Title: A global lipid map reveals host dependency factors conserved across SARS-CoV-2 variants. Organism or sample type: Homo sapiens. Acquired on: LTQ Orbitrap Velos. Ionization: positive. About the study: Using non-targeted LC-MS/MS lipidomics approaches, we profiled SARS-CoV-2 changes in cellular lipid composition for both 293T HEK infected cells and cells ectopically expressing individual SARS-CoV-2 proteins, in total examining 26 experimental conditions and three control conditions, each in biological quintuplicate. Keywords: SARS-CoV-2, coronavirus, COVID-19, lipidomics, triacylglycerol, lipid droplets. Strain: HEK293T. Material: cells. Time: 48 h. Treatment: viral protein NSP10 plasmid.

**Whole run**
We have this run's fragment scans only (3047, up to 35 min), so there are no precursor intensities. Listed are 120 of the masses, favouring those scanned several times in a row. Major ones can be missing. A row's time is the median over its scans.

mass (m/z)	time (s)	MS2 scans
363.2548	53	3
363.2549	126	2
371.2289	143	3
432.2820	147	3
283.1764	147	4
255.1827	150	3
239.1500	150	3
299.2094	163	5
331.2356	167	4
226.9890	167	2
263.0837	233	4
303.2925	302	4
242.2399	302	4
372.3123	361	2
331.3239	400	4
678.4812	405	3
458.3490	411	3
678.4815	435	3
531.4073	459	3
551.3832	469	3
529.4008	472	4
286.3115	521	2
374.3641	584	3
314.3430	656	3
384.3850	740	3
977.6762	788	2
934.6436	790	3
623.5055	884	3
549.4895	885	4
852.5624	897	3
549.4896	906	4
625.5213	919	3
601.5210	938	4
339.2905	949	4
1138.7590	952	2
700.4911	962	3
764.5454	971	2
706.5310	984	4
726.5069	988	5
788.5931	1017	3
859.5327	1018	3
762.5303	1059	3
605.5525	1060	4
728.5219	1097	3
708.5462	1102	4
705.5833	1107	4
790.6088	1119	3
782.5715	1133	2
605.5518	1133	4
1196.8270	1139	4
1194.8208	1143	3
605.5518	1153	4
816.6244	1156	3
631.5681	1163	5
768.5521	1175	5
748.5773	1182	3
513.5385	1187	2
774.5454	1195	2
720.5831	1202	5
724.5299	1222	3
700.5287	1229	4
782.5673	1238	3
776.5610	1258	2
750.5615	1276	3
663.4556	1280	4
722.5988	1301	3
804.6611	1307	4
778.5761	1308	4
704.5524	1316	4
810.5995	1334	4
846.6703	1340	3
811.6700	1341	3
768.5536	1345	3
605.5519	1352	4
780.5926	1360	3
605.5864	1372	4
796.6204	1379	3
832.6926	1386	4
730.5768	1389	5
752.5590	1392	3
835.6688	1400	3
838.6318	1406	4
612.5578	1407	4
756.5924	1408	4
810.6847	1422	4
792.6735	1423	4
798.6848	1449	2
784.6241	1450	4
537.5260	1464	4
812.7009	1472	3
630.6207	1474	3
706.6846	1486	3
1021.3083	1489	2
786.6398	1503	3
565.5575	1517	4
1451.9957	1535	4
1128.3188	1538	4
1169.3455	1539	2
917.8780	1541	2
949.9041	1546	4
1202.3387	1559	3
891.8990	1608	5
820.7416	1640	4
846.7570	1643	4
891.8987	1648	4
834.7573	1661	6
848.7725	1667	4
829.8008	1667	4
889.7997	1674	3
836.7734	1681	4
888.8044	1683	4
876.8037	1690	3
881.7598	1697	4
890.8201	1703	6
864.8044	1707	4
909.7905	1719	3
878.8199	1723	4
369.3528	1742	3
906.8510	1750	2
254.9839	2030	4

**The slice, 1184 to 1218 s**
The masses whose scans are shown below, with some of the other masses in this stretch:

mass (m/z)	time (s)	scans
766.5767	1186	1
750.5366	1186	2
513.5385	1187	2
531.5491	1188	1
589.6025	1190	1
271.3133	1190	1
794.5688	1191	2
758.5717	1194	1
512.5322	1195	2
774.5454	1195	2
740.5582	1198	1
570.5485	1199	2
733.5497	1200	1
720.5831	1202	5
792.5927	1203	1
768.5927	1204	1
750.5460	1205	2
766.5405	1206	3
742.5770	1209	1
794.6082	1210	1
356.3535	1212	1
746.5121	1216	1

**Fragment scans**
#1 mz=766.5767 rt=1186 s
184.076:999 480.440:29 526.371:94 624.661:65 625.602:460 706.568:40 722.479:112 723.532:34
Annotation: Best ion formula, uncertain: C44H81NO7P+. A better scan would help confirm this.
Fragment ions: 184.076 = C12H10NO+

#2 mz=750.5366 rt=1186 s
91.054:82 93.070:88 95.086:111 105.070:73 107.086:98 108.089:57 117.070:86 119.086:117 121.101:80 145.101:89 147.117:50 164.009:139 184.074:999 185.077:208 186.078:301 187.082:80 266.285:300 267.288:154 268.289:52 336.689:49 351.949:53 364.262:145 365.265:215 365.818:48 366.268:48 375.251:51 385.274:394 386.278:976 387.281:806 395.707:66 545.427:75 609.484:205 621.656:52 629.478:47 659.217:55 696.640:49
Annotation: By mass alone: 147.117 C11H15+, 145.101 C11H13+, 121.101 C9H13+, 119.086 C9H11+, 117.070 C9H9+, 107.086 C8H11+, 105.070 C8H9+, 95.086 C7H11+, 93.070 C7H9+, 91.054 C7H7+.

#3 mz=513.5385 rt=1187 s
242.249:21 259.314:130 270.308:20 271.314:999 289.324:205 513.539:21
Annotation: Reads as inorganic or metal-containing ion. A better scan would help confirm this.

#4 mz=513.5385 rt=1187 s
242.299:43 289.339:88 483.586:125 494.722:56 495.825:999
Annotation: Reads as inorganic or metal-containing ion. A better scan would help confirm this.

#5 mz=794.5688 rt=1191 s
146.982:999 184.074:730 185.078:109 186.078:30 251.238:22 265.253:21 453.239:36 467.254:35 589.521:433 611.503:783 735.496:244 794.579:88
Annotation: Best ion formula, uncertain: C43H82NNaO8P+. Likely class: Glycerophospholipids.
Fragment ions: 146.982 = C2H5NaO4P+ | 735.496 = C40H73NaO8P+ loss of C3H9N | 794.579 = C43H82NNaO8P+ precursor

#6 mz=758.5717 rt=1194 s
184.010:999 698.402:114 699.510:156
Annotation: Best ion formula, uncertain: C42H81NO8P+.

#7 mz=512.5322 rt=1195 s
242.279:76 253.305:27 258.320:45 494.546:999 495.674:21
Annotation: Reads as inorganic or metal-containing ion.

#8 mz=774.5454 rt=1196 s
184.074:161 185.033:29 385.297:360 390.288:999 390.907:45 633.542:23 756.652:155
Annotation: Best ion formula, uncertain: C45H77NO7P+. A better scan would help confirm this.

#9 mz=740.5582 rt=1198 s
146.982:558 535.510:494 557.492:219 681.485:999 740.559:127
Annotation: Tentatively the lipid PC O-32:1 (C40H80NO7P, [M+Na]+).
Fragment ions: 146.982 = C2H5NaO4P+ | 535.510 = C35H67O3+ | 557.492 = C35H66NaO3+ | 681.485 = C37H71NaO7P+ loss of C3H9N | 740.559 = C40H80NNaO7P+ precursor

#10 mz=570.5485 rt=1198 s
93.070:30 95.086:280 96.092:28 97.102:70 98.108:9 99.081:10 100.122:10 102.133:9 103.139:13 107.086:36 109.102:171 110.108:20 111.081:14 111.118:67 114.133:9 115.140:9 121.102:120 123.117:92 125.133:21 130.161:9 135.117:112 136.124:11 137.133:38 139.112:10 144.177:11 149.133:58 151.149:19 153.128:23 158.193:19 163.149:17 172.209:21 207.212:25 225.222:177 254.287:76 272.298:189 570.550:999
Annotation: By mass alone: 163.149 C12H19+, 153.128 C10H17O+, 151.149 C11H19+, 149.133 C11H17+, 137.133 C10H17+, 135.117 C10H15+, 125.133 C9H17+, 123.117 C9H15+, 121.102 C9H13+, 111.118 C8H15+, 109.102 C8H13+, 107.086 C8H11+, 97.102 C7H13+, 95.086 C7H11+, 93.070 C7H9+.

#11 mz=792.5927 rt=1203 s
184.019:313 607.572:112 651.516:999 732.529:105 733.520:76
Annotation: Probably PC O-38:6, C46H82NO7P, as [M+H]+. A better scan would help confirm this.
Fragment ions: 607.572 = C42H73NO+• | 651.516 = C39H72O5P+ | 733.520 = C43H74O7P+ loss of C3H9N

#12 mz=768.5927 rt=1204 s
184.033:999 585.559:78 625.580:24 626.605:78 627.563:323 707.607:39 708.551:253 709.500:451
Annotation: Best ion formula, uncertain: C44H83NO7P+. A better scan would help confirm this.

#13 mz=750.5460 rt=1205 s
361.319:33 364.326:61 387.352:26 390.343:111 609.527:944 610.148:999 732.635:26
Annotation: Best ion formula, uncertain: C43H77NO7P+. Likely class: Glycerophospholipids.
Fragment ions: 609.527 = C41H69O3+

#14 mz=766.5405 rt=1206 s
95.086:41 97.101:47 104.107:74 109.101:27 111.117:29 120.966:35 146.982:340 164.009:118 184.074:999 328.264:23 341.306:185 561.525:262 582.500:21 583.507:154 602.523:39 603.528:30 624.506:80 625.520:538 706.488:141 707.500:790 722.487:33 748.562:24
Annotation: Ion formula C43H77NO8P+; adduct and structure open.

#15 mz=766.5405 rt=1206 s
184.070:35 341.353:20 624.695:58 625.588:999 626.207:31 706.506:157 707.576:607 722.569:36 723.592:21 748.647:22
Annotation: Ion formula C43H77NO8P+; adduct and structure open. A better scan would help confirm this. Much of the strong signal is not assigned to this ion.

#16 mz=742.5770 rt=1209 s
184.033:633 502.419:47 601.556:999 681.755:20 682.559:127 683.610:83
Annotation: Tentatively the lipid PC O-34:3 (C42H80NO7P, [M+H]+). A better scan would help confirm this.
Fragment ions: 601.556 = C40H73O3+

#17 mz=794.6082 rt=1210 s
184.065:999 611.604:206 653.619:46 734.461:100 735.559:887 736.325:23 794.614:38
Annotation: Tentatively the lipid PC 38:3 (C46H86NO8P, [M+H-H2O]+).
Fragment ions: 611.604 = C42H77NO+• | 735.559 = C43H78NO6P+• | 794.614 = C46H85NO7P+ precursor

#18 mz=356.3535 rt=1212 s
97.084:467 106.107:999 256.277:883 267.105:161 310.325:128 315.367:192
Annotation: Ion formula C22H46NO2+; adduct and structure open.

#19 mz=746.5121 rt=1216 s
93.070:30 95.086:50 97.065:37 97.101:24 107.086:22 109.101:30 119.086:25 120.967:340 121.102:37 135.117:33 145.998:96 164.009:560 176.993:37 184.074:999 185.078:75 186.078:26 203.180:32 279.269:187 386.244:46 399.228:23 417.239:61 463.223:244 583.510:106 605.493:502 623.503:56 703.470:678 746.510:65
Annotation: Best ion formula, uncertain: C41H74NNaO7P+. Likely class: Glycerophospholipids.
Fragment ions: 95.086 = C7H11+ | 145.998 = C2H6NNaO3P+ | 164.009 = C2H8NNaO4P+ | 279.269 = C19H35O+ | 386.244 = C18H38NNaO4P+ | 417.239 = C19H39NaO6P+ | 463.223 = C23H37NaO6P+ | 605.493 = C39H66NaO3+ | 703.470 = C39H69NaO7P+ loss of C2H5N | 746.510 = C41H74NNaO7P+ precursor

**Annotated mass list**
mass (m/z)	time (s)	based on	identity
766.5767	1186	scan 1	tentatively C44H81NO7P+
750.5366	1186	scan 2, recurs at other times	no label (perhaps background, or a peak's tail)
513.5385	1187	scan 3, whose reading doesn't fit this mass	no label
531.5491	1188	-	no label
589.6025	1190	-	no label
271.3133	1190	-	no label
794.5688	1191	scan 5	tentatively C43H82NNaO8P+
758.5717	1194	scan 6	tentatively C42H81NO8P+
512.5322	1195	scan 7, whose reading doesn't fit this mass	no label
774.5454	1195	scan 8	tentatively C45H77NO7P+
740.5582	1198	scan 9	tentatively PC O-32:1, C40H80NO7P [M+Na]+
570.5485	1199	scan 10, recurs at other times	no label (perhaps background, or a peak's tail)
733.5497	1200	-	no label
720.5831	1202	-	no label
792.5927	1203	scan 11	likely PC O-38:6, C46H82NO7P [M+H]+
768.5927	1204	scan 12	tentatively C44H83NO7P+
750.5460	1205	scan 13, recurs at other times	tentatively C43H77NO7P+ (perhaps background, or a peak's tail)
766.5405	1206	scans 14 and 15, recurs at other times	probably C43H77NO8P+ (perhaps background, or a peak's tail)
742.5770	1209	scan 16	tentatively PC O-34:3, C42H80NO7P [M+H]+
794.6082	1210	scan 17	tentatively PC 38:3, C46H86NO8P [M+H-H2O]+
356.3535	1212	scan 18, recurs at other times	probably C22H46NO2+ (perhaps background, or a peak's tail)
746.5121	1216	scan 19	tentatively C41H74NNaO7P+